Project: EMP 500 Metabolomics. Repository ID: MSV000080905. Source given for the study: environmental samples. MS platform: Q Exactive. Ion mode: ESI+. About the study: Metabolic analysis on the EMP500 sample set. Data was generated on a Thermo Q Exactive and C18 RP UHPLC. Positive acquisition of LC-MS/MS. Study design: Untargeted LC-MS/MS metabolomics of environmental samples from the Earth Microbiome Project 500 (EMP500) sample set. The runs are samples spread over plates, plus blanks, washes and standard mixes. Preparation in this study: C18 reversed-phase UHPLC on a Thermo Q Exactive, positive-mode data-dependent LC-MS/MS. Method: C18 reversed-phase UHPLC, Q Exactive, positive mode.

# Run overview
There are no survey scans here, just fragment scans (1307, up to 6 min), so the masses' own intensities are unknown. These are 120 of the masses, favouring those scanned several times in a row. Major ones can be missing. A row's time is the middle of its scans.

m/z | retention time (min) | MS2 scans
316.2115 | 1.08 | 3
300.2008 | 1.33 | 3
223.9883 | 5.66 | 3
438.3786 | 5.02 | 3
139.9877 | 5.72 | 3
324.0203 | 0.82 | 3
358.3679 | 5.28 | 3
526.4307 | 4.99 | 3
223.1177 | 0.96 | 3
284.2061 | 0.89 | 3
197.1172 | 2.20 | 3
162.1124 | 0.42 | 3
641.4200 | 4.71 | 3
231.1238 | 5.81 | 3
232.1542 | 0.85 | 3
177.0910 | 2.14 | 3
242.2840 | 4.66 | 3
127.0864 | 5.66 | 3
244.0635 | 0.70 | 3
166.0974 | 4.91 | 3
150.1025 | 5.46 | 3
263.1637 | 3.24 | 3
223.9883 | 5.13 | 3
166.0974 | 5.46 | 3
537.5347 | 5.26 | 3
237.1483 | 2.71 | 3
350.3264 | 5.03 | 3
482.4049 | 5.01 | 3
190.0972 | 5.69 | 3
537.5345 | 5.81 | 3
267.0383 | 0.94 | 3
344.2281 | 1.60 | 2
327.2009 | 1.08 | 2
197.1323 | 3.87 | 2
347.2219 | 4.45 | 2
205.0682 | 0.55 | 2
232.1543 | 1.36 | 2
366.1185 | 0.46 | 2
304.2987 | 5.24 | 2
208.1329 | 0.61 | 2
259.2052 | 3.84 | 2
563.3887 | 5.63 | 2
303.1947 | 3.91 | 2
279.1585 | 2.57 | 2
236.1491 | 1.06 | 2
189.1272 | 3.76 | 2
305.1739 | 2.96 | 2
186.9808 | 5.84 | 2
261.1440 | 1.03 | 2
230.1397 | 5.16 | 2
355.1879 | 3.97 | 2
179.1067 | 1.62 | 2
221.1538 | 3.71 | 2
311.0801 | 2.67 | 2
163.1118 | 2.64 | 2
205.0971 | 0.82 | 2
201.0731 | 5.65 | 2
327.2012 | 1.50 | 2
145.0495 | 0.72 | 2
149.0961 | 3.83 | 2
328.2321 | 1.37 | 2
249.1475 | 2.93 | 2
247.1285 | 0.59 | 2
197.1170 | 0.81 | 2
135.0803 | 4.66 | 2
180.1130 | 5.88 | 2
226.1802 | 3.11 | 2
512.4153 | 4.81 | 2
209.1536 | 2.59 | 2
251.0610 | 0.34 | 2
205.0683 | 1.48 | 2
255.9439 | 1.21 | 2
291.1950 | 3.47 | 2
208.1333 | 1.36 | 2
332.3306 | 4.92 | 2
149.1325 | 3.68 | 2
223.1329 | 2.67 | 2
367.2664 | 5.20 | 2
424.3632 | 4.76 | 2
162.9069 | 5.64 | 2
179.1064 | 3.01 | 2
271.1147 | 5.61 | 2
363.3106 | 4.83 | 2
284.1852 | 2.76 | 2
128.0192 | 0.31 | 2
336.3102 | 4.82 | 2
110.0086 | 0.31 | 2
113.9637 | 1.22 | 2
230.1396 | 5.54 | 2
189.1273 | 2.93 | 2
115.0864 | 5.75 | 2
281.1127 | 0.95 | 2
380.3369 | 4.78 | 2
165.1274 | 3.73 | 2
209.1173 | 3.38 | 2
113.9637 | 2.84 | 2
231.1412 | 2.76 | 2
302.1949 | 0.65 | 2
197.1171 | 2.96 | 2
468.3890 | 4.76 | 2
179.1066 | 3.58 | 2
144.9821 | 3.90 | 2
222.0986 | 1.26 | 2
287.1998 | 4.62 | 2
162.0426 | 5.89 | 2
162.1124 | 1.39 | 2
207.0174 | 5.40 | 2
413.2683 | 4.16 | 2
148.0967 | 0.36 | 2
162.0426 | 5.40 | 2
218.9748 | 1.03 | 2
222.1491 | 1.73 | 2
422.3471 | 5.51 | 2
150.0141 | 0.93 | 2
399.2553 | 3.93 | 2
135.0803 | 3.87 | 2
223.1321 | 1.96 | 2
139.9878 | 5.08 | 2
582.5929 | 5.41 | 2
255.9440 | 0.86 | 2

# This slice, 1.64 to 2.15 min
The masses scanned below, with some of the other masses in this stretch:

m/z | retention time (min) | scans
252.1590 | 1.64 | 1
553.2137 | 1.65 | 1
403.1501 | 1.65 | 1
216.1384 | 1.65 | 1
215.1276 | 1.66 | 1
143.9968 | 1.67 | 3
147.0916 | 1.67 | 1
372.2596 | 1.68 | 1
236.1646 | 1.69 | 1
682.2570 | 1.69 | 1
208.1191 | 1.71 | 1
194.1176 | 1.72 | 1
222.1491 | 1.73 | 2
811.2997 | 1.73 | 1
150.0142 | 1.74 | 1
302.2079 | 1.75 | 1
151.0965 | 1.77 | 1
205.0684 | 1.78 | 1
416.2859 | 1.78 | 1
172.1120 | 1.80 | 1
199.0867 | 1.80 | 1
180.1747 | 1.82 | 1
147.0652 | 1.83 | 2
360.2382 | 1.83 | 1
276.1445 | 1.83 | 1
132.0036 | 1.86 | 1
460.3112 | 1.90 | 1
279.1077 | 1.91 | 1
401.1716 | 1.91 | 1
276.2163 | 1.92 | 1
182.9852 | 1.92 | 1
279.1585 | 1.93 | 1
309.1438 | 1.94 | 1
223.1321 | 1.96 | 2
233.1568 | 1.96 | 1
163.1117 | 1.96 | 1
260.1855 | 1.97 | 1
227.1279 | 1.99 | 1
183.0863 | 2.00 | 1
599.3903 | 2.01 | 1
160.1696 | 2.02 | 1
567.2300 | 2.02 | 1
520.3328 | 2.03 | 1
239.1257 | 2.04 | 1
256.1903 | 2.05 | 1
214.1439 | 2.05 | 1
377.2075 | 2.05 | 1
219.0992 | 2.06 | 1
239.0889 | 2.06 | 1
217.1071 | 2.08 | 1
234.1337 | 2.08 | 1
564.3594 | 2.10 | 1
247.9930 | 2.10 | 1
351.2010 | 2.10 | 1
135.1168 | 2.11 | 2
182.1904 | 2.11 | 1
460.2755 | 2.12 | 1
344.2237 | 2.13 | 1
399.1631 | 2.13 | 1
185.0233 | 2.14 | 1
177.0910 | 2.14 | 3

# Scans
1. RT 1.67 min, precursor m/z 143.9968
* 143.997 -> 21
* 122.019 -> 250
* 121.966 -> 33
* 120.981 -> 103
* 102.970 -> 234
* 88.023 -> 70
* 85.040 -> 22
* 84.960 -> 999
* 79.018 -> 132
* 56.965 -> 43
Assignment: Likely inorganic or metal-containing ion. A better scan would help confirm this.

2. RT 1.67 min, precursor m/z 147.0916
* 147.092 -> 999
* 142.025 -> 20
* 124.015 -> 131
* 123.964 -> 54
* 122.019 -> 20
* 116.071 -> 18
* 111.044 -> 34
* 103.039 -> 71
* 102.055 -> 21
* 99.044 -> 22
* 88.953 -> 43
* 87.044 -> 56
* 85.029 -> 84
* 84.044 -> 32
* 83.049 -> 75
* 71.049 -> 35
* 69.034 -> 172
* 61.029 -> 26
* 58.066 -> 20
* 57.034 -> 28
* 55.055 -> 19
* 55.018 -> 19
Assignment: Small ions: 58.066 C3H8N+, 55.055 C4H7+. No confident formula. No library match.

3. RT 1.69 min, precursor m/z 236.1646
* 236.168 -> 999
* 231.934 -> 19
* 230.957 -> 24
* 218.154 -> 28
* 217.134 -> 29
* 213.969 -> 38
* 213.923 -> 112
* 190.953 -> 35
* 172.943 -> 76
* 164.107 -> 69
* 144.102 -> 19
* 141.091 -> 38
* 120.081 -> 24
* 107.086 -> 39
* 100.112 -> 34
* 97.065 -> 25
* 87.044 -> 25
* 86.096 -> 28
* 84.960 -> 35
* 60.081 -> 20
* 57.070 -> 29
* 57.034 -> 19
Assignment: Precursor loses H2O to 218.154. Small ions: 144.102 C7H14NO2+, 141.091 C8H13O2+, 120.081 C8H10N+, 107.086 C8H11+, 100.112 C6H14N+, 97.065 C6H9O+, 87.044 C4H7O2+, 86.096 C5H12N+, 60.081 C3H10N+, 57.070 C4H9+, 57.034 C3H5O+. Possible markers: 120.081 (phenylalanine immonium), 86.096 (leucine or isoleucine immonium). No confident formula. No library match.

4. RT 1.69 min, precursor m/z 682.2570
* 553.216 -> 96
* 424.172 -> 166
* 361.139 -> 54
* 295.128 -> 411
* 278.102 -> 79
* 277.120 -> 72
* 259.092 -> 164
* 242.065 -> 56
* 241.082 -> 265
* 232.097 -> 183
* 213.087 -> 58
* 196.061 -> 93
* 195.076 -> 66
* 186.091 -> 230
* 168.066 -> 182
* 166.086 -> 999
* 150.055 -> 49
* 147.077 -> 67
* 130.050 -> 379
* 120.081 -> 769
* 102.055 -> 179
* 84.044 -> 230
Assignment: [M+H]+ of C29H39N5O14; best candidate, uncertain: NC(CCC(=O)NC(CCC(=O)NC(CCC(=O)NC(CCC(=O)NC(Cc1ccccc1)C(=O)O)C(=O)O)C(=O)O)C(=O)O)C(=O)O. Class: Carboxylic acids and derivatives.
Possible structures for C29H39N5O14 [M+H]+ (probability): 0.60 NC(CCC(=O)NC(CCC(=O)NC(CCC(=O)NC(CCC(=O)NC(Cc1ccccc1)C(=O)O)C(=O)O)C(=O)O)C(=O)O)C(=O)O; 0.40 other
Peak formulas, by exact mass: 84.044: C4H6NO+; 102.055: C4H8NO2+; 120.081: C8H10N+; 130.050: C5H8NO3+; 147.077: C5H11N2O3+; 150.055: C8H8NO2+; 166.086: C9H12NO2+; 168.066: C8H10NO3+; 186.091: C12H12NO+; 195.076: C9H11N2O3+; 196.061: C9H10NO4+; 213.087: C9H13N2O4+; 232.097: C13H14NO3+; 241.082: C10H13N2O5+; 259.092: C10H15N2O6+; 278.102: C14H16NO5+; 295.128: C14H19N2O5+; 361.139: C18H21N2O6+; 424.172: C19H26N3O8+; 553.216: C24H33N4O11+

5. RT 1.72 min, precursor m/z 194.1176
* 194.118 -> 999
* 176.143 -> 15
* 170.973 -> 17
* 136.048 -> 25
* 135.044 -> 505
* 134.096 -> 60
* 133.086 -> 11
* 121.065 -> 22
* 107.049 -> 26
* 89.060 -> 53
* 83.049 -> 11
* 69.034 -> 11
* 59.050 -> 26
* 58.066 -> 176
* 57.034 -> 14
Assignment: [M]+ of C11H16NO2; best candidate, uncertain: (4-carboxyphenyl)methyl-trimethylazanium, C[N+](C)(C)Cc1ccc(C(=O)O)cc1.
Possible structures for C11H16NO2 [M]+ (probability): 0.55 (4-carboxyphenyl)methyl-trimethylazanium, C[N+](C)(C)Cc1ccc(C(=O)O)cc1; 0.06 (3-carboxyphenyl)methyl-trimethylazanium, C[N+](C)(C)Cc1cccc(C(=O)O)c1; 0.39 other
Peak formulas, by exact mass: 58.066: C3H8N+; 59.050: C3H7O+; 107.049: C7H7O+ (loss of C4H9NO); 121.065: C8H9O+ (loss of C3H7NO); 134.096: C9H12N+ (loss of C2H4O2); 135.044: C8H7O2+ (loss of C3H9N); 194.118: C11H16NO2+ precursor

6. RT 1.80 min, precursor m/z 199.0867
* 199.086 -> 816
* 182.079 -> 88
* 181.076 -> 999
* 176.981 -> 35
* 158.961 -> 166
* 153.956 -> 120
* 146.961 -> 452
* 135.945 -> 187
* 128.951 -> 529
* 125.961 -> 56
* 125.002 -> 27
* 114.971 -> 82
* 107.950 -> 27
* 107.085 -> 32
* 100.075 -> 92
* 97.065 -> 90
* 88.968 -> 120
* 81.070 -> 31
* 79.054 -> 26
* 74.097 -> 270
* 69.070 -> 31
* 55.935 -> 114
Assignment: C12H11N2O+; most likely C12H10N2O as [M+H]+. No structure assigned. Some main peaks are unassigned, so the spectrum may be mixed.

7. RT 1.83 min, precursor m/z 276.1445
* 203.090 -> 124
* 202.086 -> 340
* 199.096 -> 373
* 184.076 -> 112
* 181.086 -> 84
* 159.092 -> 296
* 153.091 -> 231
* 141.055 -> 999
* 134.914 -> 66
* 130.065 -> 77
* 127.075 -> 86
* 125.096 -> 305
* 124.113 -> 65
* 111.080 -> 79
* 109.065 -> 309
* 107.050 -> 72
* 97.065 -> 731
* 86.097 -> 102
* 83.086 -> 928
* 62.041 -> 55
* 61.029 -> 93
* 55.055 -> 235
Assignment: Small ions: 159.092 C10H11N2+, 124.113 C8H14N+, 86.097 C5H12N+, 83.086 C6H11+, 61.029 C2H5O2+, 55.055 C4H7+. Possible markers: 159.092 (tryptophan immonium). No confident formula. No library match.

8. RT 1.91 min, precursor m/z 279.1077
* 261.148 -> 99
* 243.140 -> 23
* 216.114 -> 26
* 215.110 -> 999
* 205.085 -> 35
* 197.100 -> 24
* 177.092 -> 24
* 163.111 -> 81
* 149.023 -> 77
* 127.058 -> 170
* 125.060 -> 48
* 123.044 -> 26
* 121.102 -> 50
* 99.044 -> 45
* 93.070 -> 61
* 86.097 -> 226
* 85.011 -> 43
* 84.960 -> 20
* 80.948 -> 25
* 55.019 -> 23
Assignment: Small ions: 86.097 C5H12N+. Possible markers: 86.097 (leucine or isoleucine immonium). No confident formula. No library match.

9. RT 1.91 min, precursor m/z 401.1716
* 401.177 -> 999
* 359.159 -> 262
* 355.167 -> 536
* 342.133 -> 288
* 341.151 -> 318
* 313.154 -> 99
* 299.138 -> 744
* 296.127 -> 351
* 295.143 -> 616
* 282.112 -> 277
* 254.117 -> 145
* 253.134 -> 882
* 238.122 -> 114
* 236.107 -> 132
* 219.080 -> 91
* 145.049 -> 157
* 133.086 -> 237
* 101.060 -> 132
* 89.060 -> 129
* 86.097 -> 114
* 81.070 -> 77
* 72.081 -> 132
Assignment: Precursor loses CH2O2 to 355.167, C2H4O2 to 341.151. Ranked ion formulas (unconfirmed): C21H25N2O6+ 0.65. Top candidate: [M+H]+ of C21H24N2O6. Assuming C21H25N2O6+: fragments: 359.159 C19H23N2O5+, 355.167 C20H23N2O4+, 342.133 C19H20NO5+, 341.151 C19H21N2O4+, 313.154 C18H21N2O3+, 299.138 C17H19N2O3+, 296.127 C18H18NO3+, 295.143 C18H19N2O2+, 282.112 C17H16NO3+, 254.117 C16H16NO2+, 253.134 C16H17N2O+, 238.122 C16H16NO+, 236.107 C16H14NO+, 219.080 C16H11O+, 145.049 C6H9O4+, 101.060 C5H9O2+, 86.097 C5H12N+, 81.070 C6H9+, 72.081 C4H10N+. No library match.

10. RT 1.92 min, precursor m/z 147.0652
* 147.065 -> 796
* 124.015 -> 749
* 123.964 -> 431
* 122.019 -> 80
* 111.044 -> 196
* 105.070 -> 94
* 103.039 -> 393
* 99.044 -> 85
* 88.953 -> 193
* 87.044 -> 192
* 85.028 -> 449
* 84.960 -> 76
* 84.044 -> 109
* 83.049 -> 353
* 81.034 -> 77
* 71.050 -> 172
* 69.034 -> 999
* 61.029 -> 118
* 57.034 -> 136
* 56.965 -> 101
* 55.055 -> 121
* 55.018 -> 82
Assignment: Ion formula C6H11O4+; adduct and structure open.
Possible structures (probability): 0.21 Isosorbide, OC1COC2C(O)COC12 as [M+H]+; 0.08 1,5-anhydro-glucitol, OCC1OCC(O)C(O)C1O as [M+H-H2O]+; 0.07 Arabino-2-deoxyhexose, OCC1OC(O)CC(O)C1O as [M+H-H2O]+; 0.05 2-[(1R)-1,2-dihydroxyethyl]oxolane-3,4-diol, OCC(O)C1OCC(O)C1O as [M+H-H2O]+; 0.03 5-[(1R)-1,2-dihydroxyethyl]oxolane-2,4-diol, OCC(O)C1OC(O)CC1O as [M+H-H2O]+; 0.56 other
Peak formulas, by exact mass: 55.018: C3H3O+ (loss of C3H8O3); 55.055: C4H7+ (loss of C2H4O4); 57.034: C3H5O+ (loss of C3H6O3); 61.029: C2H5O2+ (loss of C4H6O2); 69.034: C4H5O+ (loss of C2H6O3); 71.050: C4H7O+ (loss of C2H4O3); 81.034: C5H5O+; 83.049: C5H7O+ (loss of CH2O2 + H2O); 85.028: C4H5O2+ (loss of C2H6O2); 87.044: C4H7O2+ (loss of C2H4O2); 99.044: C5H7O2+ (loss of CH4O2); 103.039: C4H7O3+ (loss of C2H4O); 111.044: C6H7O2+ (loss of 2 H2O); 147.065: C6H11O4+ precursor

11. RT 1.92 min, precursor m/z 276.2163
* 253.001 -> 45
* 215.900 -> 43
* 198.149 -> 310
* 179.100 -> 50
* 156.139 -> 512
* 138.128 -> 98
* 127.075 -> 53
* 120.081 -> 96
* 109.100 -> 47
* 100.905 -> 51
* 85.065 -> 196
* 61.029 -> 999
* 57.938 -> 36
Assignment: Ranked ion formulas (unconfirmed): C14H30NO4+ 0.90. Assuming C14H30NO4+: assigned ions: 198.149 C11H20NO2+, 156.139 C9H18NO+, 127.075 C7H11O2+, 109.100 C8H13+, 85.065 C5H9O+, 61.029 C2H5O2+. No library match.

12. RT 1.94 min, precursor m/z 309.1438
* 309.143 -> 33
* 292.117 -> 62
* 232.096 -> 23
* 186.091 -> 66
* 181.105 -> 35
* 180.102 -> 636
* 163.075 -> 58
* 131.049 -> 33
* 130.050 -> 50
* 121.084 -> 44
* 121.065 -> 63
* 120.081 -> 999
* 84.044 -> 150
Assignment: C15H21N2O5+; most likely C15H20N2O5 as [M+H]+. No structure assigned.
Possible structures for C15H20N2O5 [M+H]+ (probability): 0.23 COC(=O)C(Cc1ccccc1)NC(=O)CCC(N)C(=O)O (in silico); 0.77 other
Peak formulas, by exact mass: 84.044: C4H6NO+; 120.081: C8H10N+; 121.065: C8H9O+; 130.050: C5H8NO3+; 163.075: C10H11O2+; 180.102: C10H14NO2+; 186.091: C12H12NO+; 292.117: C15H18NO5+ (loss of NH3); 309.143: C15H21N2O5+ precursor

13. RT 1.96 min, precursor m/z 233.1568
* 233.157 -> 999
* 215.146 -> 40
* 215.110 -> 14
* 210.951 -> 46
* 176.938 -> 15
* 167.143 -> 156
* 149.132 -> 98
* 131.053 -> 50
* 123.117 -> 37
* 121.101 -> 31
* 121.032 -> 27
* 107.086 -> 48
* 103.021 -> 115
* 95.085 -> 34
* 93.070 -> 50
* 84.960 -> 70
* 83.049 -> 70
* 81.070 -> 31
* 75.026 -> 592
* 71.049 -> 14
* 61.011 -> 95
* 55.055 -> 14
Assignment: C12H25O2S+; most likely C12H24O2S as [M+H]+. No structure assigned.
Possible structures for C12H24O2S [M+H]+ (probability): 0.13 11-methylsulfanylundecanoic acid, CSCCCCCCCCCCC(=O)O; 0.04 CCCSCCCCCCCCC(=O)O (in silico); 0.83 other
Peak formulas, by exact mass: 61.011: C2H5S+; 75.026: C3H7S+; 81.070: C6H9+; 83.049: C5H7O+; 93.070: C7H9+; 95.085: C7H11+; 103.021: C4H7OS+; 107.086: C8H11+; 121.032: C4H9O2S+; 121.101: C9H13+; 123.117: C9H15+; 131.053: C6H11OS+; 149.132: C11H17+; 167.143: C11H19O+; 215.146: C12H23OS+ (loss of H2O); 233.157: C12H25O2S+ precursor

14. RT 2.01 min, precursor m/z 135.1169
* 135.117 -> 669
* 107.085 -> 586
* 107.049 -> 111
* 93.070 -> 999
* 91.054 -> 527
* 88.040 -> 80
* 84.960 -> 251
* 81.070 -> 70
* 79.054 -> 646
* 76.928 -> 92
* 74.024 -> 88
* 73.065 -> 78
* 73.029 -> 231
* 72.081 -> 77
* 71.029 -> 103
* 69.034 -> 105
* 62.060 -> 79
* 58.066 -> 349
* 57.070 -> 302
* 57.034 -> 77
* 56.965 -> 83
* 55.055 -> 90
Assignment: Ion formula C10H15+; adduct and structure open. Possibly formed in the source.
Peak formulas, by exact mass: 55.055: C4H7+ (loss of C6H8); 57.070: C4H9+ (loss of C6H6); 79.054: C6H7+ (loss of C4H8); 81.070: C6H9+ (loss of C4H6); 91.054: C7H7+ (loss of C3H8); 93.070: C7H9+ (loss of C3H6); 107.085: C8H11+ (loss of C2H4); 135.117: C10H15+ precursor

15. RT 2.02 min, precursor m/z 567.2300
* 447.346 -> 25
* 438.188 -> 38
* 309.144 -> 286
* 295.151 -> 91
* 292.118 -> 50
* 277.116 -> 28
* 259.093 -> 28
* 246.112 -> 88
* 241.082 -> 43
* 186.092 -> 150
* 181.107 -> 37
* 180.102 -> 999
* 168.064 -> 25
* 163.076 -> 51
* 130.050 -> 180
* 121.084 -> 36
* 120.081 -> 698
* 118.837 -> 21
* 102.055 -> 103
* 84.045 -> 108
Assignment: Small ions: 130.050 C5H8NO3+, 120.081 C8H10N+, 102.055 C4H8NO2+, 84.045 C4H6NO+. Possible markers: 120.081 (phenylalanine immonium). No confident formula. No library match.

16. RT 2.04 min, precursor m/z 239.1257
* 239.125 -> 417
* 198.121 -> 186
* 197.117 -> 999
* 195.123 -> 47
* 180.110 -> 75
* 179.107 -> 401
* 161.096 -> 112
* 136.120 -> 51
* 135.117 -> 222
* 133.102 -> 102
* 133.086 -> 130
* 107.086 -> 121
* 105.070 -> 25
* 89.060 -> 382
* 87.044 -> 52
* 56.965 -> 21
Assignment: Ion formula probably C11H20NaO4+. This spectrum alone may not be enough to confirm it.
Peak formulas, by exact mass: 87.044: C4H7O2+; 89.060: C4H9O2+; 107.086: C8H11+; 133.086: C6H13O3+; 133.102: C10H13+; 135.117: C10H15+; 161.096: C11H13O+; 179.107: C11H15O2+; 197.117: C11H17O3+; 239.125: C11H20NaO4+ precursor

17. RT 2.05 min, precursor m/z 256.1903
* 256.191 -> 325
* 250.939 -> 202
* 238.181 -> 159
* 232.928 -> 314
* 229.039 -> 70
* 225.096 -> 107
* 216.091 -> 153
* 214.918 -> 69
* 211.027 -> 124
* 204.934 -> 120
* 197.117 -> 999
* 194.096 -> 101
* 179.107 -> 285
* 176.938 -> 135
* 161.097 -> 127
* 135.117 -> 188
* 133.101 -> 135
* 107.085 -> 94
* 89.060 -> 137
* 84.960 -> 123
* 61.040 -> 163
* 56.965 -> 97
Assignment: Ion formula probably C14H26NO3+.
Peak formulas, by exact mass: 107.085: C8H11+; 133.101: C10H13+; 135.117: C10H15+; 161.097: C11H13O+; 179.107: C11H15O2+; 197.117: C11H17O3+ (loss of C3H9N); 238.181: C14H24NO2+ (loss of H2O); 256.191: C14H26NO3+ precursor

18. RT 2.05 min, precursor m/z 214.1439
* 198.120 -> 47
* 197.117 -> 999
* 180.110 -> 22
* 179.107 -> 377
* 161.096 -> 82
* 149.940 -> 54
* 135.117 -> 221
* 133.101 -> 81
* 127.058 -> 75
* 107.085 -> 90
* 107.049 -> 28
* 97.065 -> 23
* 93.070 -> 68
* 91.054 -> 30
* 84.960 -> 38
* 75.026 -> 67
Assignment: Likely Loliolide, CC1(C)CC(O)CC2(C)OC(=O)C=C12 (C11H16O3, [M+NH4]+).
Possible structures for C11H16O3 [M+NH4]+ (probability): 0.75 Loliolide, CC1(C)CC(O)CC2(C)OC(=O)C=C12; 0.07 8-hydroxy-5,5-dimethyl-4-oxatricyclo[5.2.1.02,6]decan-3-one, CC1(C)OC(=O)C2C3CC(O)C(C3)C21; 0.18 other
Peak formulas, by exact mass: 93.070: C7H9+; 107.085: C8H11+; 133.101: C10H13+; 135.117: C10H15+ (loss of CH5NO3); 161.096: C11H13O+ (loss of 2 H2O + NH3); 179.107: C11H15O2+ (loss of H2O + NH3); 197.117: C11H17O3+ (loss of NH3)

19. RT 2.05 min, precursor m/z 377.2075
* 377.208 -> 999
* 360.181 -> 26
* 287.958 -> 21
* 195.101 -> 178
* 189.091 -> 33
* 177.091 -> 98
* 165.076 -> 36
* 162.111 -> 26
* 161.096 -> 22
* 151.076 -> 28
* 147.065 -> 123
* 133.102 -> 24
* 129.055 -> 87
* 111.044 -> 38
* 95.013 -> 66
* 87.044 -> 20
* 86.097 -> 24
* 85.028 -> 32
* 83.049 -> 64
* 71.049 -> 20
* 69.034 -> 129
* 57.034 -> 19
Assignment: Precursor loses NH3 to 360.181. Ranked ion formulas (unconfirmed): C20H29N2O5+ 0.81. Top candidate: [M+H]+ of C20H28N2O5. Assuming C20H29N2O5+: assigned product ions: 360.181 C20H26NO5+, 195.101 C11H15O3+, 189.091 C12H13O2+, 177.091 C11H13O2+, 165.076 C6H13O5+, 161.096 C11H13O+, 151.076 C9H11O2+, 147.065 C6H11O4+, 133.102 C10H13+, 129.055 C6H9O3+, 111.044 C6H7O2+, 95.013 C5H3O2+, 87.044 C4H7O2+, 86.097 C5H12N+, 85.028 C4H5O2+, 83.049 C5H7O+, 71.049 C4H7O+, 69.034 C4H5O+, 57.034 C3H5O+. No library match.

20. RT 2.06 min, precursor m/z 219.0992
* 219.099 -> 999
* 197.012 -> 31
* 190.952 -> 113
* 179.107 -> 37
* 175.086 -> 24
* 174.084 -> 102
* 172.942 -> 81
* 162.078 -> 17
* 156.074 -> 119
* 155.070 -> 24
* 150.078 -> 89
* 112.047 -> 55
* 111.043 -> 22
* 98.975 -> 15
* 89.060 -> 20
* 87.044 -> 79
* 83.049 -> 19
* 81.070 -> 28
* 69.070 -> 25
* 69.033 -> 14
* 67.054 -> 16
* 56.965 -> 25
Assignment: Comes out with scan 18, and the two masses fit one molecule, C11H16O3, as [M+NH4]+ there and [M+Na]+ here. That would make the ion C11H16NaO3+.

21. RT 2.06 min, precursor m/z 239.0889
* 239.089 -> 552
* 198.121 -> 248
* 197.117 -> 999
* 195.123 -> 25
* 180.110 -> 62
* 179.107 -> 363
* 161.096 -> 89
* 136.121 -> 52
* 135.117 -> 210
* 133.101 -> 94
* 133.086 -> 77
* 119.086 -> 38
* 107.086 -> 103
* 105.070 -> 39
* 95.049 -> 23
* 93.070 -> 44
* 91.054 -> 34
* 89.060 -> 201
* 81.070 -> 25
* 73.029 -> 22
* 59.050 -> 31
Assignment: Ion formula C10H16NaO5+; adduct and structure open. This ion alone may not settle the call. Some main peaks are unassigned, so the spectrum may be mixed.

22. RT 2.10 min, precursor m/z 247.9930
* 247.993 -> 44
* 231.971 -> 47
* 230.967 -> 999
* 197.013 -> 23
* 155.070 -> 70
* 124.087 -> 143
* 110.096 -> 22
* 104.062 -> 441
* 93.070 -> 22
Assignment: Precursor loses NH3 to 230.967. No confident formula. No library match.

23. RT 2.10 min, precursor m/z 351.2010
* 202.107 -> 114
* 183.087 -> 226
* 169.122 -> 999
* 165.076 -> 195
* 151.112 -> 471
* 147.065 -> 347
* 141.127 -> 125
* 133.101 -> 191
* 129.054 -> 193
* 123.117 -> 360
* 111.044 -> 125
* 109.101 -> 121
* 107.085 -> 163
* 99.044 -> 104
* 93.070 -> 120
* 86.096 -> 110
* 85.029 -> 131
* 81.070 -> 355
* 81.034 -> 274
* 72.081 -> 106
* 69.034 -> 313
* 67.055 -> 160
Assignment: Small ions: 151.112 C10H15O+, 133.101 C10H13+, 123.117 C9H15+, 109.101 C8H13+, 107.085 C8H11+, 93.070 C7H9+, 86.096 C5H12N+, 85.029 C4H5O2+, 81.070 C6H9+, 81.034 C5H5O+, 72.081 C4H10N+, 69.034 C4H5O+, 67.055 C5H7+. No confident formula. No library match.

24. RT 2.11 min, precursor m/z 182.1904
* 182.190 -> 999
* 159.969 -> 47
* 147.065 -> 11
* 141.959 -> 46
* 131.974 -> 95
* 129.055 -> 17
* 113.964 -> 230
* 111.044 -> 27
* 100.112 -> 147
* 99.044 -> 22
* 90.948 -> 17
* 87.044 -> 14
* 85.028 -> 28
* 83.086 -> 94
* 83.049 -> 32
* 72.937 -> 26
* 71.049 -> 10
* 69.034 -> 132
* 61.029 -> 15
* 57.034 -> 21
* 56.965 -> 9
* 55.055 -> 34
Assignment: Ion formula probably C12H24N+.

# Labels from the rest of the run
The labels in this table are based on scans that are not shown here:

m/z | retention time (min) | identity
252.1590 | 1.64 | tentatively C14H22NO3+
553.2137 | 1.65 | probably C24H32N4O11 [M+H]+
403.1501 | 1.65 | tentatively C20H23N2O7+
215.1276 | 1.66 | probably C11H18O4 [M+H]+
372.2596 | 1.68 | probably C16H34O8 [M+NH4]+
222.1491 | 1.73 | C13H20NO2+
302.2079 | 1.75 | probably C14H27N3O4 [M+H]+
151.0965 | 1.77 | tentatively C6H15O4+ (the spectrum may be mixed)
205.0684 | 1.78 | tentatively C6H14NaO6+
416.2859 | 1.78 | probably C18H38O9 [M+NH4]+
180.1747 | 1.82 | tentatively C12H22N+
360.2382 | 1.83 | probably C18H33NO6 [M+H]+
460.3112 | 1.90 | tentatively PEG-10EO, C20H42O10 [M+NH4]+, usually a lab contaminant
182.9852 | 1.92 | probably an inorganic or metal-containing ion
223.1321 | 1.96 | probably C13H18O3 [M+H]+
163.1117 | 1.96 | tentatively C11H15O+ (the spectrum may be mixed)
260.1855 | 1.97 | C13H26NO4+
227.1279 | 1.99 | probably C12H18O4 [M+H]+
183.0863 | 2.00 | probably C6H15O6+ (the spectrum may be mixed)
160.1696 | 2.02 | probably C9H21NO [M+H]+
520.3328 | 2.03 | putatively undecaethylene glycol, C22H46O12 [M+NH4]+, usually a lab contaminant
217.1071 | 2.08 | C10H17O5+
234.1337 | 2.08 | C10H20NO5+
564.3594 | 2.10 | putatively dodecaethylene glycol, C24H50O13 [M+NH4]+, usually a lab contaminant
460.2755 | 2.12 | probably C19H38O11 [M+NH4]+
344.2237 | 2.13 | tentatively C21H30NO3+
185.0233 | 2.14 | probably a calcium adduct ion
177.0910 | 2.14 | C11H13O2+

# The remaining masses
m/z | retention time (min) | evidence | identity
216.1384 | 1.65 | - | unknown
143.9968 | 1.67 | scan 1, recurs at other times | probably an inorganic or metal-containing ion (perhaps background, or a peak's tail)
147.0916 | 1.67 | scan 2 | unknown
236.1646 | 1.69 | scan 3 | unknown
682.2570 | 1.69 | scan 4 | tentatively NC(CCC(=O)NC(CCC(=O)NC(CCC(=O)NC(CCC(=O)NC(Cc1ccccc1)C(=O)O)C(=O)O)C(=O)O)C(=O)O)C(=O)O, C29H39N5O14 [M+H]+
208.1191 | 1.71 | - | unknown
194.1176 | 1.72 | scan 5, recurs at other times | tentatively (4-carboxyphenyl)methyl-trimethylazanium, C11H16NO2 [M]+, usually a lab contaminant (perhaps background, or a peak's tail)
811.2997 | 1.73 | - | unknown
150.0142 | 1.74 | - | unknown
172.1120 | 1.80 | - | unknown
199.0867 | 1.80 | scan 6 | probably C12H10N2O [M+H]+ (the spectrum may be mixed)
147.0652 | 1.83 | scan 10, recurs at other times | C6H11O4+ (perhaps background, or a peak's tail)
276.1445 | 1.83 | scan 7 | unknown
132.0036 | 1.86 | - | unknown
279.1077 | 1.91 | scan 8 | unknown
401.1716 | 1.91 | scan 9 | unknown
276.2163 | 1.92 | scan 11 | unknown
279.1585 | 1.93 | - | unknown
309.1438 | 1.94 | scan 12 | probably C15H20N2O5 [M+H]+
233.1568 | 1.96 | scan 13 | probably C12H24O2S [M+H]+
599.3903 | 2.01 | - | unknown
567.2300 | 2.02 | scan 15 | unknown
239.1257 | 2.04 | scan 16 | tentatively C11H20NaO4+
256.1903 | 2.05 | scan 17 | tentatively C14H26NO3+
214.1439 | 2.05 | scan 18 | likely Loliolide, C11H16O3 [M+NH4]+
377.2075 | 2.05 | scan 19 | unknown
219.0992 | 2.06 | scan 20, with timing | probably [M+Na]+ of the molecule that gives 214.1439 (likely Loliolide)
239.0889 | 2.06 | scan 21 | probably C10H16NaO5+ (the spectrum may be mixed)
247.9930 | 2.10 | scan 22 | unknown
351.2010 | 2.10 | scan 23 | unknown
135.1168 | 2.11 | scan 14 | C10H15+
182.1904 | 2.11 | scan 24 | tentatively C12H24N+
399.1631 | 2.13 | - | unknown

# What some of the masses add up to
- At 2.05 min, 2 masses probably come from one molecule, likely Loliolide (C11H16O3): 214.1439 [M+NH4]+ and 219.0992 [M+Na]+.